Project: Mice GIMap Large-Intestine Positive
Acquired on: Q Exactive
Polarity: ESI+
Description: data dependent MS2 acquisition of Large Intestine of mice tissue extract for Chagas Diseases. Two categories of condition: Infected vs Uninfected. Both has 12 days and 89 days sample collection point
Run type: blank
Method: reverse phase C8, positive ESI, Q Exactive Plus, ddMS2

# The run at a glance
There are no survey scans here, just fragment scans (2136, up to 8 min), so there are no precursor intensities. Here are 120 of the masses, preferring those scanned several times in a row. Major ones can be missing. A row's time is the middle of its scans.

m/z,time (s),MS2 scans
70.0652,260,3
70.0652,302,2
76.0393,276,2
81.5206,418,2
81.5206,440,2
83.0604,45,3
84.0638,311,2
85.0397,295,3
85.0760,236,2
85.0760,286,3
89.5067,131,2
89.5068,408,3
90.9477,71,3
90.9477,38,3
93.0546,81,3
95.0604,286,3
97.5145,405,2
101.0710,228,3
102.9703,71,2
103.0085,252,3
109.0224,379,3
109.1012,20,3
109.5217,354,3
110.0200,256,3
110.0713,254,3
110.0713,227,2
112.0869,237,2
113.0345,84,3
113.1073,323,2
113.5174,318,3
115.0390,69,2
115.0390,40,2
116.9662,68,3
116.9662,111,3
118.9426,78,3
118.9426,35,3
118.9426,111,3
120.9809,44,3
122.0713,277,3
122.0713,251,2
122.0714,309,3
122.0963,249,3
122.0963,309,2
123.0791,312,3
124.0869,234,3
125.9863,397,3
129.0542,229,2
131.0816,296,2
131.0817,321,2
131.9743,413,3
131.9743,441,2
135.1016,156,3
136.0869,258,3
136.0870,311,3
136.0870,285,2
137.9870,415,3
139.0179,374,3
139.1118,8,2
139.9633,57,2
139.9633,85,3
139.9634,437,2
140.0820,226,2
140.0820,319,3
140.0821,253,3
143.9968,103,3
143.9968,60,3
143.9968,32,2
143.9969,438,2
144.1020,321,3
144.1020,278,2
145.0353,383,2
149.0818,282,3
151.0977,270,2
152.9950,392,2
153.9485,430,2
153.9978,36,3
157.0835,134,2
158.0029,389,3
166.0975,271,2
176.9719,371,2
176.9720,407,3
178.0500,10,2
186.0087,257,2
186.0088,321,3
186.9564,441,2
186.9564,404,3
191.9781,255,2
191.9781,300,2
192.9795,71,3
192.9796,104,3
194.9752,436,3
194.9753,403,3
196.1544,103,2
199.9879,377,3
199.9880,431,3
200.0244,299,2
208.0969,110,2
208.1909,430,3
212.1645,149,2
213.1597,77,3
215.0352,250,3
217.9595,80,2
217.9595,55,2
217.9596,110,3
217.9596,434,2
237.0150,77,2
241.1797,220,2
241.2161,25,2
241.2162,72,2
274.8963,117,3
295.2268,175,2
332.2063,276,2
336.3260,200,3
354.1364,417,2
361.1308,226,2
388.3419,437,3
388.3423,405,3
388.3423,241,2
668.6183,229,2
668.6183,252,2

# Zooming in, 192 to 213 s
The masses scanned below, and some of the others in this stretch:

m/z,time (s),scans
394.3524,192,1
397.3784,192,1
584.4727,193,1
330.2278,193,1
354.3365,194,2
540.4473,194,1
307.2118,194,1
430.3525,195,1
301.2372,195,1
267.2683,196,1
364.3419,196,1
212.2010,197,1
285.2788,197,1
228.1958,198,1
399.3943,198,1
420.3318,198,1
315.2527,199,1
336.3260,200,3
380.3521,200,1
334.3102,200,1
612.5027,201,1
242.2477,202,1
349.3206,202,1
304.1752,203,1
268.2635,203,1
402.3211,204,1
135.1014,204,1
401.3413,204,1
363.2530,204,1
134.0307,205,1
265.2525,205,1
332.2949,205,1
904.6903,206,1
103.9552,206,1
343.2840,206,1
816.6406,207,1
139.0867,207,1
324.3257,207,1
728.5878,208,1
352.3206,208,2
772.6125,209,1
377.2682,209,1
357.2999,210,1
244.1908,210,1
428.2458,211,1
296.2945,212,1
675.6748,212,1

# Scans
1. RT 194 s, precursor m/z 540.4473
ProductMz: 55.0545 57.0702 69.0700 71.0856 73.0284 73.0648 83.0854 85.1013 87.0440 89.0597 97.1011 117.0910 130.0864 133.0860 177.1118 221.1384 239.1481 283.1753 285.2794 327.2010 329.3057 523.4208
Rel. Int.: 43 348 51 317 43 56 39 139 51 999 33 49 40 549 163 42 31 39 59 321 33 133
Tentatively CCCCCCCCCCCCCCOCCOCCOCCOCCOCCOCCOCCO or a related isomer (C28H58O8, [M+NH4]+). Class: Organooxygen compounds.
Peaks:
523.4208 C28H59O8+
327.2010 C14H31O8+
285.2794 C18H37O2+
117.0910 C6H13O2+
87.0440 C4H7O2+
85.1013 C6H13+
73.0648 C4H9O+
73.0284 C3H5O2+
71.0856 C5H11+
69.0700 C5H9+
57.0702 C4H9+
55.0545 C4H7+

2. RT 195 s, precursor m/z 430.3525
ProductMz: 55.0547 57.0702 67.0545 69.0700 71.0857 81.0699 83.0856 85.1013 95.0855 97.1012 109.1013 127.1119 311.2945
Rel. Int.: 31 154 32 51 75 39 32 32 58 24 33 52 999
Level 4: C24H48NO5+.
Peaks:
311.2945 C20H39O2+
127.1119 C8H15O+
95.0855 C7H11+
71.0857 C5H11+
69.0700 C5H9+
57.0702 C4H9+

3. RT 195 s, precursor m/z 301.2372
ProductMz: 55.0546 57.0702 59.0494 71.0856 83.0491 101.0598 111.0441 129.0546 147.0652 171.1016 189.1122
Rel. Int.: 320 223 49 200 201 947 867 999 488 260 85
Ion C17H33O4+, likely [M+H]+ of C17H32O4; structure open. Class: Fatty Acyls.
Possible structures for C17H32O4 [M+H]+ (probability):
6-O-octan-2-yl 1-O-propyl hexanedioate, CCCCCCC(C)OC(=O)CCCCC(=O)OCCC (0.09)
6-O-(2-ethylhexyl) 1-O-propyl hexanedioate, CCCCC(CC)COC(=O)CCCCC(=O)OCCC (0.08)
6-O-octyl 1-O-propyl hexanedioate, CCCCCCCCOC(=O)CCCCC(=O)OCCC (0.05)
other (0.78)
Peaks:
189.1122 C9H17O4+
171.1016 C9H15O3+
147.0652 C6H11O4+
129.0546 C6H9O3+
111.0441 C6H7O2+
101.0598 C5H9O2+
83.0491 C5H7O+
71.0856 C5H11+
59.0494 C3H7O+
57.0702 C4H9+
55.0546 C4H7+

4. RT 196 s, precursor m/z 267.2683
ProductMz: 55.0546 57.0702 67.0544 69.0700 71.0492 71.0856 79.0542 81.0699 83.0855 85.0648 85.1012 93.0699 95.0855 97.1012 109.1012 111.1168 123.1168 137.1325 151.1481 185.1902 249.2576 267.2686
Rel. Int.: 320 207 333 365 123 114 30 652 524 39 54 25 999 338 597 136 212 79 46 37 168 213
The ion is C18H35O+.
Peaks:
267.2686 C18H35O+ (precursor)
249.2576 C18H33+
151.1481 C11H19+
137.1325 C10H17+
123.1168 C9H15+
111.1168 C8H15+
109.1012 C8H13+
97.1012 C7H13+
95.0855 C7H11+
85.1012 C6H13+
83.0855 C6H11+
81.0699 C6H9+
71.0856 C5H11+
71.0492 C4H7O+
69.0700 C5H9+
67.0544 C5H7+
57.0702 C4H9+
55.0546 C4H7+

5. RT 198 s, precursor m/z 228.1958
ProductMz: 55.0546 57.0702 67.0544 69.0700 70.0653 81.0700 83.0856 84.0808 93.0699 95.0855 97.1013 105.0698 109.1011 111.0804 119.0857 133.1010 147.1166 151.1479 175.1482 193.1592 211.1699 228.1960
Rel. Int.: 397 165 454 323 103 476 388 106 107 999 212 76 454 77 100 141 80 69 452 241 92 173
The ion is C13H26NO2+.
Peaks:
228.1960 C13H26NO2+ (precursor)
211.1699 C13H23O2+
193.1592 C13H21O+
175.1482 C13H19+
151.1479 C11H19+
147.1166 C11H15+
133.1010 C10H13+
119.0857 C9H11+
111.0804 C7H11O+
109.1011 C8H13+
105.0698 C8H9+
97.1013 C7H13+
95.0855 C7H11+
93.0699 C7H9+
84.0808 C5H10N+
83.0856 C6H11+
81.0700 C6H9+
70.0653 C4H8N+
69.0700 C5H9+
67.0544 C5H7+
57.0702 C4H9+
55.0546 C4H7+

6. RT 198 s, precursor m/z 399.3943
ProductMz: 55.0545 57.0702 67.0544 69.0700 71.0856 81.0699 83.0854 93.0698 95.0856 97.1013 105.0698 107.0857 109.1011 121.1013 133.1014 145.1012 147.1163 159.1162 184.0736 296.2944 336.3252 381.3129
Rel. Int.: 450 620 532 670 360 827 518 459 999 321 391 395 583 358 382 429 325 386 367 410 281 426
Tentative formulas, best first: C24H51N2O2+ 0.58. Top candidate: [M+H]+ of C24H50N2O2. Under C24H51N2O2+: peaks explained: 296.2944 C19H38NO+, 159.1162 C12H15+, 147.1163 C11H15+, 145.1012 C11H13+, 133.1014 C10H13+, 121.1013 C9H13+, 109.1011 C8H13+, 107.0857 C8H11+, 105.0698 C8H9+, 97.1013 C7H13+, 95.0856 C7H11+, 93.0698 C7H9+, 83.0854 C6H11+, 81.0699 C6H9+, 71.0856 C5H11+, 69.0700 C5H9+, 67.0544 C5H7+, 57.0702 C4H9+, 55.0545 C4H7+.

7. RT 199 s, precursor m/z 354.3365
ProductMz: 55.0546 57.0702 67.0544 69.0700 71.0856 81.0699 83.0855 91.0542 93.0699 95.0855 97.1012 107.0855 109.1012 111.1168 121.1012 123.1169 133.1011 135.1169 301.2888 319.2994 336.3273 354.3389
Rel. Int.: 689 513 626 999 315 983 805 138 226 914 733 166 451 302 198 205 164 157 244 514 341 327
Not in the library, but it fragments like FA 22:1 amide offset by +15.9949 = +O. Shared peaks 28, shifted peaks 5. Ion C22H44NO2+, neutral C22H43NO2. Likely change: an extra oxygen (hydroxylated or oxidized form). Treat the relationship as a lead only.
Peaks:
354.3389 C22H44NO2+ (precursor)
319.2994 C22H39O+
135.1169 C10H15+
123.1169 C9H15+
121.1012 C9H13+
111.1168 C8H15+
109.1012 C8H13+
107.0855 C8H11+
97.1012 C7H13+
95.0855 C7H11+
93.0699 C7H9+
83.0855 C6H11+
81.0699 C6H9+
71.0856 C5H11+
69.0700 C5H9+
67.0544 C5H7+
57.0702 C4H9+
55.0546 C4H7+

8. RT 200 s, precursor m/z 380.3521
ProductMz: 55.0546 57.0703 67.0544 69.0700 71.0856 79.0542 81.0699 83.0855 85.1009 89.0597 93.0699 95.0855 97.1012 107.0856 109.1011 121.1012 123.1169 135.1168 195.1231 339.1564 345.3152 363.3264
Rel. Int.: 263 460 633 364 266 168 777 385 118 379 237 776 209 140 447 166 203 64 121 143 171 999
Ion C24H46NO2+, likely [M+NH4]+ of C24H42O2; structure open.
Peaks:
363.3264 C24H43O2+
345.3152 C24H41O+
135.1168 C10H15+
123.1169 C9H15+
121.1012 C9H13+
109.1011 C8H13+
107.0856 C8H11+
97.1012 C7H13+
95.0855 C7H11+
93.0699 C7H9+
85.1009 C6H13+
83.0855 C6H11+
81.0699 C6H9+
79.0542 C6H7+
71.0856 C5H11+
69.0700 C5H9+
67.0544 C5H7+
57.0703 C4H9+
55.0546 C4H7+

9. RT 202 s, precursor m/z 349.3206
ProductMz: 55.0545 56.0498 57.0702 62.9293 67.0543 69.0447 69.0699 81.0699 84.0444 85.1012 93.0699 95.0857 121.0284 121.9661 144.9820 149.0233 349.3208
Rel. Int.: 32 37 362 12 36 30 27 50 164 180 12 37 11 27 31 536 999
Fragments with one fitting formula: 95.0857 C7H11+, 85.1012 C6H13+, 84.0444 C4H6NO+, 81.0699 C6H9+, 69.0699 C5H9+, 69.0447 C3H5N2+, 67.0543 C5H7+, 57.0702 C4H9+, 56.0498 C3H6N+, 55.0545 C4H7+. Possible markers: 84.0444 (glutamate or glutamine fragment).

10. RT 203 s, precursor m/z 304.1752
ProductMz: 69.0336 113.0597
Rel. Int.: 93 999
Likely C=C(C)C(=O)OCCOCCOCCOC(=O)C(=C)C (C14H22O6, [M+NH4]+). Class: Carboxylic acids and derivatives.
Possible structures for C14H22O6 [M+NH4]+ (probability):
C=C(C)C(=O)OCCOCCOCCOC(=O)C(=C)C (0.75)
other (0.25)
Peaks:
113.0597 C6H9O2+ from *CCOC(=O)C(=C)C
69.0336 C4H5O+ from *C(=O)C(=C)C

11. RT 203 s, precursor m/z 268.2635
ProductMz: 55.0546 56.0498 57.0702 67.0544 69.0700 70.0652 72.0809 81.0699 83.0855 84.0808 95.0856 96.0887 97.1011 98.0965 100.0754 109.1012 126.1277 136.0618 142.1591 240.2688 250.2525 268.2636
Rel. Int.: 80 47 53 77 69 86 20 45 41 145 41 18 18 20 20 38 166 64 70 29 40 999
The ion is C17H34NO+.
Peaks:
268.2636 C17H34NO+ (precursor)
250.2525 C17H32N+
240.2688 C16H34N+
142.1591 C9H20N+
126.1277 C8H16N+
109.1012 C8H13+
100.0754 C5H10NO+
98.0965 C6H12N+
97.1011 C7H13+
95.0856 C7H11+
84.0808 C5H10N+
83.0855 C6H11+
81.0699 C6H9+
72.0809 C4H10N+
70.0652 C4H8N+
69.0700 C5H9+
67.0544 C5H7+
57.0702 C4H9+
56.0498 C3H6N+
55.0546 C4H7+

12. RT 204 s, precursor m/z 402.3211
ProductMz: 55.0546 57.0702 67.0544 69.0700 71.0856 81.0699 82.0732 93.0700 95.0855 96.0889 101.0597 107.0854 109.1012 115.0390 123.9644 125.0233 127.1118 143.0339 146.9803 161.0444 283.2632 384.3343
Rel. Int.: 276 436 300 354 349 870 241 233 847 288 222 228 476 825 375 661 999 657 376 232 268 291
Ion formula probably C22H44NO5+.
Peaks:
283.2632 C18H35O2+
161.0444 C6H9O5+
143.0339 C6H7O4+
127.1118 C8H15O+
125.0233 C6H5O3+
115.0390 C5H7O3+
109.1012 C8H13+
107.0854 C8H11+
101.0597 C5H9O2+
95.0855 C7H11+
93.0700 C7H9+
81.0699 C6H9+
71.0856 C5H11+
69.0700 C5H9+
67.0544 C5H7+
57.0702 C4H9+
55.0546 C4H7+

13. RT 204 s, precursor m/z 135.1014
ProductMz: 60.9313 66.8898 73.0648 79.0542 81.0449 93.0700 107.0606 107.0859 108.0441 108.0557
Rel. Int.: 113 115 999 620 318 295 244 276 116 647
Ion C6H15O3+, likely [M+H]+ of C6H14O3; structure open.

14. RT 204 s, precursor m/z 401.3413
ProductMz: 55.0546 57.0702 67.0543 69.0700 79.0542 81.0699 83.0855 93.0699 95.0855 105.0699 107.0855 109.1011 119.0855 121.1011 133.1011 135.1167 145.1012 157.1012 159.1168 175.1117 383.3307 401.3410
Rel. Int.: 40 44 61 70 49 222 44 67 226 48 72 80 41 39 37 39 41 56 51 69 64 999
Ion C27H45O2+, likely [M+H]+ of C27H44O2; structure open. Class: Steroids and steroid derivatives.
Peaks:
401.3410 C27H45O2+ (precursor)
383.3307 C27H43O+
175.1117 C12H15O+
159.1168 C12H15+
157.1012 C12H13+
145.1012 C11H13+
135.1167 C10H15+
133.1011 C10H13+
121.1011 C9H13+
119.0855 C9H11+
109.1011 C8H13+
107.0855 C8H11+
105.0699 C8H9+
95.0855 C7H11+
93.0699 C7H9+
83.0855 C6H11+
81.0699 C6H9+
79.0542 C6H7+
69.0700 C5H9+
67.0543 C5H7+
57.0702 C4H9+
55.0546 C4H7+

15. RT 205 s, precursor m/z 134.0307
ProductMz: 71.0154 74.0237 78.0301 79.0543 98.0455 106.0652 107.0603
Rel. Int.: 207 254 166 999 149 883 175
Fragments with one fitting formula: 74.0237 C2H4NO2+.

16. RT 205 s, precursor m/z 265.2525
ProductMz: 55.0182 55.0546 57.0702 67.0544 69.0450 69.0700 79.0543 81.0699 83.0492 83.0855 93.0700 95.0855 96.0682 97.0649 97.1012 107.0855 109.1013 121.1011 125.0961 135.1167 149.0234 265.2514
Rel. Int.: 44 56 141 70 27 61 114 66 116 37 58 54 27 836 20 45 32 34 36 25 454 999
The ion is C18H33O+. May be an in-source fragment.
Peaks:
265.2514 C18H33O+ (precursor)
125.0961 C8H13O+
121.1011 C9H13+
107.0855 C8H11+
97.0649 C6H9O+
95.0855 C7H11+
93.0700 C7H9+
83.0855 C6H11+
83.0492 C5H7O+
81.0699 C6H9+
79.0543 C6H7+
69.0700 C5H9+
67.0544 C5H7+
57.0702 C4H9+
55.0546 C4H7+
55.0182 C3H3O+

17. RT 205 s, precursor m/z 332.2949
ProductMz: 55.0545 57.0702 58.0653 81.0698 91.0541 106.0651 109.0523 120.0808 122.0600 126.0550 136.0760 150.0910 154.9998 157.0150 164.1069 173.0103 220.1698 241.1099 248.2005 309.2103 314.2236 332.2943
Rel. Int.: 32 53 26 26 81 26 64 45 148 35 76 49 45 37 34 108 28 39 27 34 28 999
Ion formula probably C22H38NO+.
Peaks:
332.2943 C22H38NO+ (precursor)
248.2005 C16H26NO+
220.1698 C14H22NO+
164.1069 C10H14NO+
150.0910 C9H12NO+
136.0760 C8H10NO+
122.0600 C7H8NO+
120.0808 C8H10N+
109.0523 C6H7NO+•
106.0651 C7H8N+
91.0541 C7H7+
81.0698 C6H9+
58.0653 C3H8N+
57.0702 C4H9+
55.0545 C4H7+

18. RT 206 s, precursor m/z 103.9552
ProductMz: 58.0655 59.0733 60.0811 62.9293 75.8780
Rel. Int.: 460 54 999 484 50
Not annotated.

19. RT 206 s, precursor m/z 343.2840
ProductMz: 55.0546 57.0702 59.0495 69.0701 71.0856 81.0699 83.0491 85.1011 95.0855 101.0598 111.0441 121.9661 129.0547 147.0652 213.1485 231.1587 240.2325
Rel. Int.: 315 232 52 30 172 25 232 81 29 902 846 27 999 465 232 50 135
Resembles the [M+H]+ spectrum of Di(2-ethylhexyl) adipate (CCCCC(CC)COC(=O)CCCCC(=O)OCC(CC)CCCC, m/z 371.3156); the precursor differs by -C2H4. 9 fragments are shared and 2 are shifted. Formula C20H38O4, [M+H]+.
Peaks:
231.1587 C12H23O4+
213.1485 C12H21O3+
147.0652 C6H11O4+
129.0547 C6H9O3+
111.0441 C6H7O2+
101.0598 C5H9O2+
83.0491 C5H7O+
71.0856 C5H11+
59.0495 C3H7O+
57.0702 C4H9+
55.0546 C4H7+

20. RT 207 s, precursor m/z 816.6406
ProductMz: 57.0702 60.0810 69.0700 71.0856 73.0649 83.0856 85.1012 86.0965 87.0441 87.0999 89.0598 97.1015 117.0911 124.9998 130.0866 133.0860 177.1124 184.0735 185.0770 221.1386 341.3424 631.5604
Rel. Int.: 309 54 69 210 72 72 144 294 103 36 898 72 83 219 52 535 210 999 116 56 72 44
Fragments with one fitting formula: 133.0860 C6H13O3+, 130.0866 C6H12NO2+, 117.0911 C6H13O2+, 97.1015 C7H13+, 89.0598 C4H9O2+, 87.0441 C4H7O2+, 86.0965 C5H12N+, 85.1012 C6H13+, 83.0856 C6H11+, 73.0649 C4H9O+, 71.0856 C5H11+, 69.0700 C5H9+, 60.0810 C3H10N+, 57.0702 C4H9+. Possible markers: 133.0860 (polyethylene glycol unit), 89.0598 (polyethylene glycol unit).

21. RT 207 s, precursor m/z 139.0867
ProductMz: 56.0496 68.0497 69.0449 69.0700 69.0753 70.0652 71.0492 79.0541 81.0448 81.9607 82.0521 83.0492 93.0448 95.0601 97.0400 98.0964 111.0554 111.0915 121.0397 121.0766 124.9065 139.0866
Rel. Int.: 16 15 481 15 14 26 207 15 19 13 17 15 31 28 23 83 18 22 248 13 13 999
Ion C7H11N2O+, likely [M+H]+ of C7H10N2O; structure open. Class: Azoles.
Possible structures for C7H10N2O [M+H]+ (probability):
1-imidazol-1-ylbutan-1-one, CCCC(=O)n1ccnc1 (0.16)
4-imidazol-1-ylbutan-2-one, CC(=O)CCn1ccnc1 (0.04)
other (0.80)
Peaks:
139.0866 C7H11N2O+ (precursor)
111.0915 C6H11N2+
97.0400 C4H5N2O+
95.0601 C5H7N2+
93.0448 C5H5N2+
81.0448 C4H5N2+
71.0492 C4H7O+
70.0652 C4H8N+
69.0449 C3H5N2+

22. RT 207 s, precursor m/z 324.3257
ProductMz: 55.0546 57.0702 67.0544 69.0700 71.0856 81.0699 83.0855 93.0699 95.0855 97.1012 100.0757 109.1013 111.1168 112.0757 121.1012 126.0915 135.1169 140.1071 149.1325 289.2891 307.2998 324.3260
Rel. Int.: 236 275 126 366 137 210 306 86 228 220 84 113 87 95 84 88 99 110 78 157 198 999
Probably FA 21:1 amide, C21H41NO, as [M+H]+.
Peaks:
324.3260 C21H42NO+ (precursor)
307.2998 C21H39O+
289.2891 C21H37+
149.1325 C11H17+
140.1071 C8H14NO+
135.1169 C10H15+
126.0915 C7H12NO+
121.1012 C9H13+
112.0757 C6H10NO+
111.1168 C8H15+
109.1013 C8H13+
100.0757 C5H10NO+
97.1012 C7H13+
95.0855 C7H11+
93.0699 C7H9+
83.0855 C6H11+
81.0699 C6H9+
71.0856 C5H11+
69.0700 C5H9+
67.0544 C5H7+
57.0702 C4H9+
55.0546 C4H7+

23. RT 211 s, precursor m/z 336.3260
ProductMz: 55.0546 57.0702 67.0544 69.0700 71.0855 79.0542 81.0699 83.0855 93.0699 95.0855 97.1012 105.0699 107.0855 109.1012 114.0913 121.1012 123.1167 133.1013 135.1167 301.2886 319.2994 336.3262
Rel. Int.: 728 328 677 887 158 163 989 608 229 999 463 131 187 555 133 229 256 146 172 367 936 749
Tentatively the lipid FA 22:2 amide (C22H41NO, [M+H]+).
Peaks:
336.3262 C22H42NO+ (precursor)
319.2994 C22H39O+
301.2886 C22H37+
135.1167 C10H15+
133.1013 C10H13+
123.1167 C9H15+
121.1012 C9H13+
114.0913 C6H12NO+
109.1012 C8H13+
107.0855 C8H11+
105.0699 C8H9+
97.1012 C7H13+
95.0855 C7H11+
93.0699 C7H9+
83.0855 C6H11+
81.0699 C6H9+
79.0542 C6H7+
71.0855 C5H11+
69.0700 C5H9+
67.0544 C5H7+
57.0702 C4H9+
55.0546 C4H7+

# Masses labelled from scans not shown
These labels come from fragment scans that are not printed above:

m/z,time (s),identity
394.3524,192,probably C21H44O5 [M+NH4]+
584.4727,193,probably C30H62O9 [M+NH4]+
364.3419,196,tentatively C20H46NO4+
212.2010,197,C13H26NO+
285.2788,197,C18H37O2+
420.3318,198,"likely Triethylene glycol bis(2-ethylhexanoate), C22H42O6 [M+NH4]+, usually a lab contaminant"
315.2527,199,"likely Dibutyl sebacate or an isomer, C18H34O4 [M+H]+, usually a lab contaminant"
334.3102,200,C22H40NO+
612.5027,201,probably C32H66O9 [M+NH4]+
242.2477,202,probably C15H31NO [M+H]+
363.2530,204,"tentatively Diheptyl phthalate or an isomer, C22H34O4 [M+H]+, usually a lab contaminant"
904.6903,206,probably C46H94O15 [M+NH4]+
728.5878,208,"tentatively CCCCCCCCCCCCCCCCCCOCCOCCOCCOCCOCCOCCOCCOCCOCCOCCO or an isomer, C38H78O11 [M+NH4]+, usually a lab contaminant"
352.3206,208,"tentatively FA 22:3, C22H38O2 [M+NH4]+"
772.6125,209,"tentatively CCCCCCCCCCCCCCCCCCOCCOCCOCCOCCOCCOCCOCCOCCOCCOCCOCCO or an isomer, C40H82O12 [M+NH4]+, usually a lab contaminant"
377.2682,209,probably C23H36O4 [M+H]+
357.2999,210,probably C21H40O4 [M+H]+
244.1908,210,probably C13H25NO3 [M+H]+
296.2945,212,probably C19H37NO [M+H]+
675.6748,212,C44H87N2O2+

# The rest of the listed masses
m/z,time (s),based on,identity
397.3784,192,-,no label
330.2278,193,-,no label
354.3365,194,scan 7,C22H44NO2+
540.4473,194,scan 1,"tentatively CCCCCCCCCCCCCCOCCOCCOCCOCCOCCOCCOCCO or an isomer, C28H58O8 [M+NH4]+, usually a lab contaminant"
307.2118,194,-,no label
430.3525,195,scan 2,C24H48NO5+
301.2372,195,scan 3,probably C17H32O4 [M+H]+
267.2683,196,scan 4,C18H35O+
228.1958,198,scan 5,C13H26NO2+
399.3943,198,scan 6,no label
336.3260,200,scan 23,"tentatively FA 22:2 amide, C22H41NO [M+H]+, usually a lab contaminant"
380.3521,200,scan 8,probably C24H42O2 [M+NH4]+
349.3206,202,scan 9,no label
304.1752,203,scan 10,"likely C=C(C)C(=O)OCCOCCOCCOC(=O)C(=C)C, C14H22O6 [M+NH4]+, usually a lab contaminant"
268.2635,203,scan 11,C17H34NO+
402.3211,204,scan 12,tentatively C22H44NO5+
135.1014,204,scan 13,probably C6H14O3 [M+H]+
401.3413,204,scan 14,probably C27H44O2 [M+H]+
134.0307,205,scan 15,no label
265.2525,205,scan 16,C18H33O+
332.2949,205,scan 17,tentatively C22H38NO+
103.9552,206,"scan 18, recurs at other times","no label (perhaps background, or a peak's tail)"
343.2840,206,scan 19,probably C20H38O4 [M+H]+
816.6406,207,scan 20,no label
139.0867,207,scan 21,probably C7H10N2O [M+H]+
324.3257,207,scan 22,"likely FA 21:1 amide, C21H41NO [M+H]+"
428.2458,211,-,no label